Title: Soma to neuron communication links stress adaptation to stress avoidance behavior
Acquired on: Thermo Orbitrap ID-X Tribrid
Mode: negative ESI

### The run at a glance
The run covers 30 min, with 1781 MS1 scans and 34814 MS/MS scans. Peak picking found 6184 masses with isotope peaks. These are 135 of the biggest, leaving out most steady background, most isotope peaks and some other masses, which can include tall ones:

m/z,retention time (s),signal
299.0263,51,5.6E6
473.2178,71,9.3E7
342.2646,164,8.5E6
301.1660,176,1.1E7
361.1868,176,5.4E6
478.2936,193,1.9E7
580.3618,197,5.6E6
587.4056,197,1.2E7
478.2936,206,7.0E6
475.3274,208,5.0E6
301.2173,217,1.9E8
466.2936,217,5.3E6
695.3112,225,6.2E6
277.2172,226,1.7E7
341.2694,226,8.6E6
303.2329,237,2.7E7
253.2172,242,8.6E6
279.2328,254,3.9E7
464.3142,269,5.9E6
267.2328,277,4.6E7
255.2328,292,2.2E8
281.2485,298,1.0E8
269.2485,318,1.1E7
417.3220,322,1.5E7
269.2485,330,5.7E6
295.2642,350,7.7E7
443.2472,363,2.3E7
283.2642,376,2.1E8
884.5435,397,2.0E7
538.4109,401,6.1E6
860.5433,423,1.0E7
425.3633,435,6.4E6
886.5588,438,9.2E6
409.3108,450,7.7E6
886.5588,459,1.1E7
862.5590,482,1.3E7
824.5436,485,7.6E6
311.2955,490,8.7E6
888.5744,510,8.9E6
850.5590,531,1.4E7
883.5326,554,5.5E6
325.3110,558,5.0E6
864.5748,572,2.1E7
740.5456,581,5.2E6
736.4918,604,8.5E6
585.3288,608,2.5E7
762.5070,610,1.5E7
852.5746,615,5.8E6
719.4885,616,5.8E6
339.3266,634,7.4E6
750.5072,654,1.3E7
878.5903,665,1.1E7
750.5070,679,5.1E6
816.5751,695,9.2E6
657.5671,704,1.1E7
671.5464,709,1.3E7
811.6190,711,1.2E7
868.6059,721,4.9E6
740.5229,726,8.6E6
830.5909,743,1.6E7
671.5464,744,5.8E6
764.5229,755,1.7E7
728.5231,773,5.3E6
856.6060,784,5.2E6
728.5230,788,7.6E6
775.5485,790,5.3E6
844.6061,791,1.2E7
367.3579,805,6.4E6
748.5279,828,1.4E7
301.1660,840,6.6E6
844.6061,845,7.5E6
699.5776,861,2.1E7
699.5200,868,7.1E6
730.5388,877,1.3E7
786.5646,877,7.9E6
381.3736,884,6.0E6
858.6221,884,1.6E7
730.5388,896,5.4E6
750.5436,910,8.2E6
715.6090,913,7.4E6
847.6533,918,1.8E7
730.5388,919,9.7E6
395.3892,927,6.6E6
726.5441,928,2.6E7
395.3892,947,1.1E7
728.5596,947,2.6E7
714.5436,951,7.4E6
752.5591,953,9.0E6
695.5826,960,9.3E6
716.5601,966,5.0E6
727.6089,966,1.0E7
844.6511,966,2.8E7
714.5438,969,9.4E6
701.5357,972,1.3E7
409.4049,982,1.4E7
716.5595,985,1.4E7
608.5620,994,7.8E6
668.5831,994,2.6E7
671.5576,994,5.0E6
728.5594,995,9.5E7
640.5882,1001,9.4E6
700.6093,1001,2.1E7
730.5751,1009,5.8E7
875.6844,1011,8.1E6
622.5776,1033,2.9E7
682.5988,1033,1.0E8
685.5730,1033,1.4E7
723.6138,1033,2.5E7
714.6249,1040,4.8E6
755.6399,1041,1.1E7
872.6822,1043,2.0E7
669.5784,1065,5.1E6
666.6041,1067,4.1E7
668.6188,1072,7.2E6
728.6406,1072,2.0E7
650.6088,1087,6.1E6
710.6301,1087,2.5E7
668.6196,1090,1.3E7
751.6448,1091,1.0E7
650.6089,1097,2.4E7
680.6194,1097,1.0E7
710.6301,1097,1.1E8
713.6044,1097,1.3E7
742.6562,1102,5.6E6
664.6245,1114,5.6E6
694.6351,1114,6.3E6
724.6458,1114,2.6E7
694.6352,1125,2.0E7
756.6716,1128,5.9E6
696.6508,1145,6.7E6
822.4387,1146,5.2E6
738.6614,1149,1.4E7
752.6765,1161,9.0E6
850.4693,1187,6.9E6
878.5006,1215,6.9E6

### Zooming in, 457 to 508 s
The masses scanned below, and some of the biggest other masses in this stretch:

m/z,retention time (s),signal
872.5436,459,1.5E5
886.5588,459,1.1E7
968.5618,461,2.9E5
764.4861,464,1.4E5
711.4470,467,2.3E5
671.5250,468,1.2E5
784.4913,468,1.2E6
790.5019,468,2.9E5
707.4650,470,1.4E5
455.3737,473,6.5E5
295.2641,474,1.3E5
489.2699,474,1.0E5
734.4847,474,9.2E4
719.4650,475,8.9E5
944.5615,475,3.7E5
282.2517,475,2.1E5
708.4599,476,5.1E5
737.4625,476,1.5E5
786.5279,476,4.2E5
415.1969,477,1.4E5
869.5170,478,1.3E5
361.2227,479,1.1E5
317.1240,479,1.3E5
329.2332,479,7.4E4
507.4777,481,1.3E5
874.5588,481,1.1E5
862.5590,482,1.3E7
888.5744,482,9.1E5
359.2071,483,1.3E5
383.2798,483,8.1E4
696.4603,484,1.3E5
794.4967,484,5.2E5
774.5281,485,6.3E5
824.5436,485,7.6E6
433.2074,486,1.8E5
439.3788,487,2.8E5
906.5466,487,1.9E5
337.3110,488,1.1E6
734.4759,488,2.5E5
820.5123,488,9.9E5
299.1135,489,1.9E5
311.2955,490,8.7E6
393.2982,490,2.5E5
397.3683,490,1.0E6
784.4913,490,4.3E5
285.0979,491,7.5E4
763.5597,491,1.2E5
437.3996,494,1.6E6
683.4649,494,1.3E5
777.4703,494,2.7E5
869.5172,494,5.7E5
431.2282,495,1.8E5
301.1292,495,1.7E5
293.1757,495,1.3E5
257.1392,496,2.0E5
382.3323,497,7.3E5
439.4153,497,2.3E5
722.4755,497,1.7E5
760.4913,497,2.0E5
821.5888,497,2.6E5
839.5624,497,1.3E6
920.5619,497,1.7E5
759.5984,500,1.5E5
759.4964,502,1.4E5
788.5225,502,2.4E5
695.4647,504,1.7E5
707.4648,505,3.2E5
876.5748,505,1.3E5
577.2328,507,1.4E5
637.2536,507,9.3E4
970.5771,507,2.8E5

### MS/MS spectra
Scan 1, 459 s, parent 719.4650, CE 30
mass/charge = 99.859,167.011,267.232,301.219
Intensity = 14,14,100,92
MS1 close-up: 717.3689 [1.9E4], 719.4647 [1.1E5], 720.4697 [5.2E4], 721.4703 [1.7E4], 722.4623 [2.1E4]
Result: Ion C41H68O8P-, likely [M-H]- of C41H69O8P; structure open. (p = 0.72). Likely class: Glycerophospholipids.
Candidates for C41H69O8P [M-H]-, with the chance of each:
  0.26 CCC=CCC=CCC=CCC=CCC=CCCCC(=O)OC(COC(=O)CCCCCCCC=CCCCCCCC)COP(=O)(O)OC
  0.74 other
Peak formulas, by exact mass:
  167.011 C4H8O5P-
  267.232 C17H31O2-

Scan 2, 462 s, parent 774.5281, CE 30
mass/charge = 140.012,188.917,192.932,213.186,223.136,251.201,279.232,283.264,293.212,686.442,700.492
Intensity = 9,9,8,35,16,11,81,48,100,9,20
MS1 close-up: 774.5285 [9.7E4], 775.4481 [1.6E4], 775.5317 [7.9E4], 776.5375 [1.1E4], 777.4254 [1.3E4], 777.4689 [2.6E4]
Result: phosphatidylcholine; PC 13:0_18:2; C39H74NO8P; [M+CH3COO]-.
Peak formulas, by exact mass:
  140.012 C2H7NO4P-
  213.186 C13H25O2-
  223.136 C16H17N-•
  279.232 C18H31O2-
  283.264 C18H35O2-
  293.212 C18H29O3-
  686.442 C36H65NO9P- (C5H12O lost)
  700.492 C38H71NO8P- (C3H6O2 lost)

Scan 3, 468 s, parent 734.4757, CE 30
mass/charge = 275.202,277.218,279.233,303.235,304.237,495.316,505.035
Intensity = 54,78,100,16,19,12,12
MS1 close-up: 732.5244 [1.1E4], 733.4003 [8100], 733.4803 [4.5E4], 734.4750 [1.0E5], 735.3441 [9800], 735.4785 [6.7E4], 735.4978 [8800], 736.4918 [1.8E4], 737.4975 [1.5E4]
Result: Ion C41H69NO8P-, likely [M-H]- of C41H70NO8P; structure open. (p = 0.97). Likely class: Glycerophospholipids.
Peak formulas, by exact mass:
  275.202 C18H27O2-
  277.218 C18H29O2-
  279.233 C18H31O2-

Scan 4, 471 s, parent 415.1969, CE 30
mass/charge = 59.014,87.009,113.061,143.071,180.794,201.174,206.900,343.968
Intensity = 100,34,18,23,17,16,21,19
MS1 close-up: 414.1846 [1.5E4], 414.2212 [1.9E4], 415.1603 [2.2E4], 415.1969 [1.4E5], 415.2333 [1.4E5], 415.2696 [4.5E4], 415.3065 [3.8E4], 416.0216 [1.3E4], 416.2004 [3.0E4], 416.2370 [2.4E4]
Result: Tentative composition C20H31O9-. (p = 0.71) The spectrum may be mixed.
Peak formulas, by exact mass:
  59.014 C2H3O2-
  87.009 C3H3O3-
  113.061 C6H9O2-
  143.071 C7H11O3-

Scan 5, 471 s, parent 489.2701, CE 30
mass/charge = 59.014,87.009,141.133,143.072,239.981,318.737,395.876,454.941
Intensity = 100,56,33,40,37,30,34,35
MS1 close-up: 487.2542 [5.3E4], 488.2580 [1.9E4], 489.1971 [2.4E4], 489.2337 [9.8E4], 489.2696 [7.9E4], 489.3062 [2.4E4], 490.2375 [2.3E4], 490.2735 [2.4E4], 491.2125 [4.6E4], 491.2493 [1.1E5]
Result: Tentative composition C24H41O10-. Another ion of the same compound would help confirm this. (p = 0.69) The spectrum may be mixed.
Peak formulas, by exact mass:
  59.014 C2H3O2-
  87.009 C3H3O3-
  143.072 C7H11O3-

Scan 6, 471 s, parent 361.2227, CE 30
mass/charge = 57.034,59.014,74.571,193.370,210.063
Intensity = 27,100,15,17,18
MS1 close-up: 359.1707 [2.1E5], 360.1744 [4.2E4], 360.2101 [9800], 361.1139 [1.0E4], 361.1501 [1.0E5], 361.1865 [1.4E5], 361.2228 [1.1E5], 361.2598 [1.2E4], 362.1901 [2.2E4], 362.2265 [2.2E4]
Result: The ion is C18H33O7-. (p = 0.98) The spectrum may be mixed.
Peak formulas, by exact mass:
  57.034 C3H5O-
  59.014 C2H3O2-

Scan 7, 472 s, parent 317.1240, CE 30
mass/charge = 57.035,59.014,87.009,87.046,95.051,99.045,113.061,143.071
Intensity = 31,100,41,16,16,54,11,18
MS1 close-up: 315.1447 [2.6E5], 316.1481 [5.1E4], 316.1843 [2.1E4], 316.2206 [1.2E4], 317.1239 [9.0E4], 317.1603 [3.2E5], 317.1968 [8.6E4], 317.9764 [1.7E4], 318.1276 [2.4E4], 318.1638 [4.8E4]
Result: Tentative composition C14H21O8-. (p = 0.57) The spectrum may be mixed.
Peak formulas, by exact mass:
  57.035 C3H5O-
  59.014 C2H3O2-
  87.009 C3H3O3-
  87.046 C4H7O2-
  95.051 C6H7O-
  99.045 C5H7O2-
  113.061 C6H9O2-
  143.071 C7H11O3-

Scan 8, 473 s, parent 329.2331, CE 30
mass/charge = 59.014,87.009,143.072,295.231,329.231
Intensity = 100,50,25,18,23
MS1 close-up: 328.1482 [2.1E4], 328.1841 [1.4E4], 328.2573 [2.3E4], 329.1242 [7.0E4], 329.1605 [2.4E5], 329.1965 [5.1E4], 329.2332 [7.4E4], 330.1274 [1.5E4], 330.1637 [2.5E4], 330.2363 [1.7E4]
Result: Tentative composition C18H33O5-. (p = 0.53) The spectrum may be mixed.
Peak formulas, by exact mass:
  59.014 C2H3O2-
  87.009 C3H3O3-
  143.072 C7H11O3-
  329.231 precursor

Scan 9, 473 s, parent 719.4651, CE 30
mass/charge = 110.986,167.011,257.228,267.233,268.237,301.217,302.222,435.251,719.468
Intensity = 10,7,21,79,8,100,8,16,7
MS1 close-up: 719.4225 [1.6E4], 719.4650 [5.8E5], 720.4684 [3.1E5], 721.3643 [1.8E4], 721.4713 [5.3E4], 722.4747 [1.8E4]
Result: Ion C41H68O8P-, likely [M-H]- of C41H69O8P; structure open. (p = 0.99). Likely class: Glycerophospholipids.
Candidates for C41H69O8P [M-H]-, with the chance of each:
  0.49 CCC=CCC=CCC=CCC=CCC=CCCCC(=O)OC(COC(=O)CCCCCCCC=CCCCCCCC)COP(=O)(O)OC
  0.03 CCC=CCC=CCC=CCC=CCCCCC(=O)OC(COC(=O)CCCCCCCC=CCC=CCCCCCC)COP(=O)(O)OC
  0.03 CCC=CCC=CCC=CCC=CCC=CCCCC(=O)OCC(COP(=O)(O)OC)OC(=O)CCCCCCCC=CCCCCCCC (in silico)
  0.45 other
Peak formulas, by exact mass:
  110.986 CH4O4P-
  167.011 C4H8O5P-
  257.228 C19H29-
  267.233 C17H31O2-
  301.217 C20H29O2-
  435.251 C21H40O7P-
  719.468 precursor

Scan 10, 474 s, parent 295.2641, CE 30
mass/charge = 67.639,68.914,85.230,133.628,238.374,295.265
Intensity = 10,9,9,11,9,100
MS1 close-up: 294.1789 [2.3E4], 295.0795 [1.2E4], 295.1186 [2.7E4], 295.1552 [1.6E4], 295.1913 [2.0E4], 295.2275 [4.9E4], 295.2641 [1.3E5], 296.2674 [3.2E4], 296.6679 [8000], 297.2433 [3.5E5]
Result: The ion is C19H35O2-. A better scan would help confirm this.

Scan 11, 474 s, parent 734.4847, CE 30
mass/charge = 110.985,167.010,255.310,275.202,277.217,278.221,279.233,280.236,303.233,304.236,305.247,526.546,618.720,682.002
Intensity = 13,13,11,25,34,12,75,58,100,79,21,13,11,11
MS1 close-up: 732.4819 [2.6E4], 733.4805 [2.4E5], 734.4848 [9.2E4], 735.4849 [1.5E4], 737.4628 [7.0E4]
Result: Ion C42H70O8P-, likely [M-H]- of C42H71O8P; structure open. (p = 0.88) Likely class: Glycerophospholipids. The selected precursor is its M+1 isotope peak.

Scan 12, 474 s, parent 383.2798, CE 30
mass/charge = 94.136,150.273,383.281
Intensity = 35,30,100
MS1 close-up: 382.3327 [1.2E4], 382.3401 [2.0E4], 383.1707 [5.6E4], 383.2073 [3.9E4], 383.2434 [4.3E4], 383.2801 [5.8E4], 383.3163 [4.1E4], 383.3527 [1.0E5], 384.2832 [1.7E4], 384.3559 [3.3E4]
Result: Tentative composition C22H39O5-. A better scan would help confirm this. The spectrum may be mixed.

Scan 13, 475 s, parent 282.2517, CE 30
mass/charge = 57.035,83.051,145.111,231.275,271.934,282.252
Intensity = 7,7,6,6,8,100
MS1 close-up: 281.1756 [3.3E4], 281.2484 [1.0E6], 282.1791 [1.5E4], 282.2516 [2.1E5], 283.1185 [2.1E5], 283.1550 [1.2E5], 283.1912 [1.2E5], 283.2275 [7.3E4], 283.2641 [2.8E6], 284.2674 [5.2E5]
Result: The ion is C18H33O2-. The selected precursor is its M+1 isotope peak.

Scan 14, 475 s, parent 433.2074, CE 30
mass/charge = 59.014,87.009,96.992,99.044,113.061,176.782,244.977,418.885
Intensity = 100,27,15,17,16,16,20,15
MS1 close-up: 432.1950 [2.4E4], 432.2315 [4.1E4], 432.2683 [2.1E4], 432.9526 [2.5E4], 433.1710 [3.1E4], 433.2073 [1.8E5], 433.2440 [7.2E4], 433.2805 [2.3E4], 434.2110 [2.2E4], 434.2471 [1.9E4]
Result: The ion is C20H33O10-. A better scan would help confirm this. (p = 0.95).
Peak formulas, by exact mass:
  59.014 C2H3O2-
  87.009 C3H3O3-
  99.044 C5H7O2-
  113.061 C6H9O2-

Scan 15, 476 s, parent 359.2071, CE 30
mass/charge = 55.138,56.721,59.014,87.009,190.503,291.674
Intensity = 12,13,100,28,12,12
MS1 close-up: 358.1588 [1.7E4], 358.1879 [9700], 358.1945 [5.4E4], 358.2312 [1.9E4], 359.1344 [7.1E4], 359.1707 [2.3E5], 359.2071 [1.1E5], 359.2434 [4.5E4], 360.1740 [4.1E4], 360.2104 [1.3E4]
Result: The ion is C18H31O7-. (p = 0.98) The spectrum may be mixed.
Peak formulas, by exact mass:
  59.014 C2H3O2-
  87.009 C3H3O3-

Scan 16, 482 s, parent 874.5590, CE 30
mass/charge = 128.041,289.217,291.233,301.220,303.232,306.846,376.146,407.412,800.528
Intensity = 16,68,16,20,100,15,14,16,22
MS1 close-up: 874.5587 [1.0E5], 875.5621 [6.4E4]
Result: phosphatidylcholine; PC 19:4_20:4; C47H78NO8P; [M+CH3COO]-.
Peak formulas, by exact mass:
  289.217 C19H29O2-
  291.233 C19H31O2-
  303.232 C20H31O2-

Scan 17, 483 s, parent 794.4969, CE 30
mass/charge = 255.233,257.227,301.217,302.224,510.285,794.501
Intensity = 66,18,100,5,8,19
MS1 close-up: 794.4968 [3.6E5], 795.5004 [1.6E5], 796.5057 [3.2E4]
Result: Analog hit: PE 36:5 | [M-H]- | delta +58.0055 | +C2H2O2. Formula C43H74NO10P, [M-H]-.
Peak formulas, by exact mass:
  255.233 C16H31O2-
  257.227 C19H29-
  301.217 C20H29O2-
  794.501 precursor

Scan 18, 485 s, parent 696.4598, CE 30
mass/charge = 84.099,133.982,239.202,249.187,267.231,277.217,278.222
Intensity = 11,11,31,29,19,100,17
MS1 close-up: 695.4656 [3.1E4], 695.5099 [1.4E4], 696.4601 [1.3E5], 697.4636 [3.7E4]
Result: Tentative composition C38H67NO8P-.
Peak formulas, by exact mass:
  239.202 C15H27O2-
  249.187 C16H25O2-
  277.217 C18H29O2-

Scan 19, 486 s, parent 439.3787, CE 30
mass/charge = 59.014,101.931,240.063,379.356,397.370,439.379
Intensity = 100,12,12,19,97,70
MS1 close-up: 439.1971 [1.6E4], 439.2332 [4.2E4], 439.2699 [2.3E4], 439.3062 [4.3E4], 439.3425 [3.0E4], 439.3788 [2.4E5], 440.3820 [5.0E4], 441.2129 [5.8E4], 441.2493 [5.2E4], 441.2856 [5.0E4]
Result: The ion is C27H51O4-. (p = 1.00). Likely class: Fatty Acyls.
Peak formulas, by exact mass:
  59.014 C2H3O2-
  397.370 C25H49O3- (C2H2O lost)
  439.379 precursor

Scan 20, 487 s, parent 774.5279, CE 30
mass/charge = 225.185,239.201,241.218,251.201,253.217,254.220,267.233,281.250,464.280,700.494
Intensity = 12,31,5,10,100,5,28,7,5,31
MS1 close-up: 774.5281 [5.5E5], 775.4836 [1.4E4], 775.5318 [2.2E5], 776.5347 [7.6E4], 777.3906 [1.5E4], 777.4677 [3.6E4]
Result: Fragments are those of a phosphatidylcholine. Mass fits PC 31:2, C39H74NO8P, as [M+CH3COO]-.
Peak formulas, by exact mass:
  239.201 C15H27O2-
  241.218 C15H29O2-
  251.201 C16H27O2-
  253.217 C16H29O2-
  267.233 C17H31O2-
  700.494 C38H71NO8P- (C3H6O2 lost)

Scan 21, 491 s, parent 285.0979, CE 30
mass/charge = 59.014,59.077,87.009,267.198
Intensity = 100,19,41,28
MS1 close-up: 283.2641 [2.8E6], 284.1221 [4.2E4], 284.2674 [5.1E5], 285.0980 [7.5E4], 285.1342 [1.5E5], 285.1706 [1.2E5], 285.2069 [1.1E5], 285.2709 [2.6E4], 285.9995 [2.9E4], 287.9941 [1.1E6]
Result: Tentative composition C13H17O7-. (p = 0.62) The spectrum may be mixed.
Peak formulas, by exact mass:
  59.014 C2H3O2-
  87.009 C3H3O3-

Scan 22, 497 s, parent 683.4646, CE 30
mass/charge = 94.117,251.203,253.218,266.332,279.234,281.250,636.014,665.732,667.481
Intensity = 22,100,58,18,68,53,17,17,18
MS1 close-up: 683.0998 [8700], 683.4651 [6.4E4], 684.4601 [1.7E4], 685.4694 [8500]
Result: Tentative composition C38H68O8P-.

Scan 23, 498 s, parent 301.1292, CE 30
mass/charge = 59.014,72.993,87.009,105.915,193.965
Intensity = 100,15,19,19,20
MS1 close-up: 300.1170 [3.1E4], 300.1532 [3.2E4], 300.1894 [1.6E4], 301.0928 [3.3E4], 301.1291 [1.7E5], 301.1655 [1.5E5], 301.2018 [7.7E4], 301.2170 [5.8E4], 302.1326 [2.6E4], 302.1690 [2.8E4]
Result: Tentative composition C14H21O7-. (p = 0.64) The spectrum may be mixed.
Peak formulas, by exact mass:
  59.014 C2H3O2-
  72.993 C2HO3-
  87.009 C3H3O3-

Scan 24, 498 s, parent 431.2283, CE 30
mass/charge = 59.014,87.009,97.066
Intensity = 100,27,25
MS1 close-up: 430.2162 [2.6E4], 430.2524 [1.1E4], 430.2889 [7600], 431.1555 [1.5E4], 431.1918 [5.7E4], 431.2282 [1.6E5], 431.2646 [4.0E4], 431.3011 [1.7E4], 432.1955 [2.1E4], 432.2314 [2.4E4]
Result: Tentative composition C21H35O9-. (p = 0.87).
Peak formulas, by exact mass:
  59.014 C2H3O2-
  87.009 C3H3O3-
  97.066 C6H9O-

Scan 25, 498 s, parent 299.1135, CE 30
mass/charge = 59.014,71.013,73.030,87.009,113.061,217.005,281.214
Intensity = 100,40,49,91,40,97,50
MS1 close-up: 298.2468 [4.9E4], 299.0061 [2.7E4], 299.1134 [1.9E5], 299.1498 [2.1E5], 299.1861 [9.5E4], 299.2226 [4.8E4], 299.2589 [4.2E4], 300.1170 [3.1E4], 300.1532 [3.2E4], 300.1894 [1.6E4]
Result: Tentative composition C14H19O7-. A better scan would help confirm this. (p = 0.89) The spectrum may be mixed.
Peak formulas, by exact mass:
  59.014 C2H3O2-
  71.013 C3H3O2-
  73.030 C3H5O2-
  87.009 C3H3O3-
  113.061 C6H9O2-

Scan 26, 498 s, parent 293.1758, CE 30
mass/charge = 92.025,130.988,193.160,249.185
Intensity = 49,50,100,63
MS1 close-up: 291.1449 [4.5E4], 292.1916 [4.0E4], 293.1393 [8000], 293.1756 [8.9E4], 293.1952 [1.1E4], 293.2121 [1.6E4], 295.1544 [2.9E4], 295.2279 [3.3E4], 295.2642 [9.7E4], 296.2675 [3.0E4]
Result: Ion C17H25O4-, likely [M-H]- of C17H26O4; structure open. (p = 0.72).
Peak formulas, by exact mass:
  193.160 C13H21O-
  249.185 C16H25O2- (CO2 lost)

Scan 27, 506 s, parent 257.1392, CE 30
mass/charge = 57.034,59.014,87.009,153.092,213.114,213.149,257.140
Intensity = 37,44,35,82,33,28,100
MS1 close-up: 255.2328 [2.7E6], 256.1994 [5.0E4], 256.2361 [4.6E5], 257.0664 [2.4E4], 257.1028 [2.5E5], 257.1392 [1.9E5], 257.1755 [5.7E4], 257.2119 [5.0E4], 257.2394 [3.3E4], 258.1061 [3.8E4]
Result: The ion is C13H21O5-. (p = 1.00).
Peak formulas, by exact mass:
  57.034 C3H5O-
  59.014 C2H3O2-
  87.009 C3H3O3-
  153.092 C9H13O2-
  213.114 C11H17O4- (C2H4O lost)
  257.140 precursor

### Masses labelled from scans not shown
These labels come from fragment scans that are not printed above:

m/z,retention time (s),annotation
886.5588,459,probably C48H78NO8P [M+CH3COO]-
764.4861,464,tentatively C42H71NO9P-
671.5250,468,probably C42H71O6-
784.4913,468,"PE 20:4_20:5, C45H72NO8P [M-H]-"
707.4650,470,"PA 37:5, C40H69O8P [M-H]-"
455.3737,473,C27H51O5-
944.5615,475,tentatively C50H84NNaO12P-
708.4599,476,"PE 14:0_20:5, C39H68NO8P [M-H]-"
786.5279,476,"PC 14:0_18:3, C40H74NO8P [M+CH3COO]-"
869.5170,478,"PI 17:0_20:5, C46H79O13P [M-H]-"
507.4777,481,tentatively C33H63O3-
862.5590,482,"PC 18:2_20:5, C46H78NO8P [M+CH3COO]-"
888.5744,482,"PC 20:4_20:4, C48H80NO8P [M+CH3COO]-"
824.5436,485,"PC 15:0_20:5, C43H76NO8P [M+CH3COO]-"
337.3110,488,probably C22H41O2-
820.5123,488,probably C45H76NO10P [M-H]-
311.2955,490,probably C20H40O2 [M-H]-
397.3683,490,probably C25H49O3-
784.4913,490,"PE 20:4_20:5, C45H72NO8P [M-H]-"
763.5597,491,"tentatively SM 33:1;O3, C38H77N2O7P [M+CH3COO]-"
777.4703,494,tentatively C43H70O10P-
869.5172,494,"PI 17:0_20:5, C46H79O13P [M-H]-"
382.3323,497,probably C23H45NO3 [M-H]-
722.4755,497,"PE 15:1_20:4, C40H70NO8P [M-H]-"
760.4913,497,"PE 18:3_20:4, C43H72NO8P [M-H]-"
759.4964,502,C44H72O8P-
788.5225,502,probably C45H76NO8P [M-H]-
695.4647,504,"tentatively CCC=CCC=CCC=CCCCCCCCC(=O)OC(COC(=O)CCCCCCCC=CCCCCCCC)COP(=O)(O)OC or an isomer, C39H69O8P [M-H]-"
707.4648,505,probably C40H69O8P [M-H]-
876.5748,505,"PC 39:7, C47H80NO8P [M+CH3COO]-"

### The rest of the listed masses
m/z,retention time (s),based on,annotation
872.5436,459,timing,probably [M+HCOO]- of the molecule that gives 886.5588 (C48H78NO8P)
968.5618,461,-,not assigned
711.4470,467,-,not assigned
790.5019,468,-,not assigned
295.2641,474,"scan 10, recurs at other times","probably C19H35O2- (perhaps background, or a peak's tail)"
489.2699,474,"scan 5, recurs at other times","tentatively C24H41O10- (the spectrum may be mixed) (perhaps background, or a peak's tail)"
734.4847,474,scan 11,perhaps an isotope peak of C42H70O8P-
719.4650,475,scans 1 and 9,probably C41H69O8P [M-H]-
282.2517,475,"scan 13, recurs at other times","perhaps an isotope peak of C18H33O2- (perhaps background, or a peak's tail)"
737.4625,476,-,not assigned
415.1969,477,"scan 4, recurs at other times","tentatively C20H31O9- (the spectrum may be mixed) (perhaps background, or a peak's tail)"
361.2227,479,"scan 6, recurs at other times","C18H33O7- (the spectrum may be mixed) (perhaps background, or a peak's tail)"
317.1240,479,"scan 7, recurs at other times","tentatively C14H21O8- (the spectrum may be mixed) (perhaps background, or a peak's tail)"
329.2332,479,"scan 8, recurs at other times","tentatively C18H33O5- (the spectrum may be mixed) (perhaps background, or a peak's tail)"
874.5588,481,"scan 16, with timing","PC 19:4_20:4, C47H78NO8P [M+CH3COO]-, though it may just be [M+HCOO]- of the molecule that gives 888.5744 (PC 20:4_20:4)"
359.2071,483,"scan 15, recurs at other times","C18H31O7- (the spectrum may be mixed) (perhaps background, or a peak's tail)"
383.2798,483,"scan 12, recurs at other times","tentatively C22H39O5- (the spectrum may be mixed) (perhaps background, or a peak's tail)"
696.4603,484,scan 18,tentatively C38H67NO8P-
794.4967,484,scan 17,probably C43H74NO10P [M-H]-
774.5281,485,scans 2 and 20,"PC 13:0_18:2, C39H74NO8P [M+CH3COO]-"
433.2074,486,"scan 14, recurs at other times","probably C20H33O10- (perhaps background, or a peak's tail)"
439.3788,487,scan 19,C27H51O4-
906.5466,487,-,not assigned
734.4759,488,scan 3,probably C41H70NO8P [M-H]-
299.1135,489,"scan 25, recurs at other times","tentatively C14H19O7- (the spectrum may be mixed) (perhaps background, or a peak's tail)"
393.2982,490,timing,probably [M-H+CH3COONa]- of the molecule that gives 311.2955 (C20H40O2)
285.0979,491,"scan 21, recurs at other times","tentatively C13H17O7- (the spectrum may be mixed) (perhaps background, or a peak's tail)"
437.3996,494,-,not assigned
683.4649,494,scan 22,tentatively C38H68O8P-
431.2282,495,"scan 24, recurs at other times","tentatively C21H35O9- (perhaps background, or a peak's tail)"
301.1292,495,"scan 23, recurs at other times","tentatively C14H21O7- (the spectrum may be mixed) (perhaps background, or a peak's tail)"
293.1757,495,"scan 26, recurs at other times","probably C17H26O4 [M-H]- (perhaps background, or a peak's tail)"
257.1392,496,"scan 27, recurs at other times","C13H21O5- (perhaps background, or a peak's tail)"
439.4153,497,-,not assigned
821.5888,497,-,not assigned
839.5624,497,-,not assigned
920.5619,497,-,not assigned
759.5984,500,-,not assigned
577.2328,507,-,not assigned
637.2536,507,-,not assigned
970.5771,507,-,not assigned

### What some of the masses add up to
- At 459 s, 2 masses probably come from one molecule, C48H78NO8P: 886.5588 [M+CH3COO]- and 872.5436 [M+HCOO]-.
- At 490 s, 2 masses probably come from one molecule, C20H40O2: 311.2955 [M-H]- and 393.2982 [M-H+CH3COONa]-.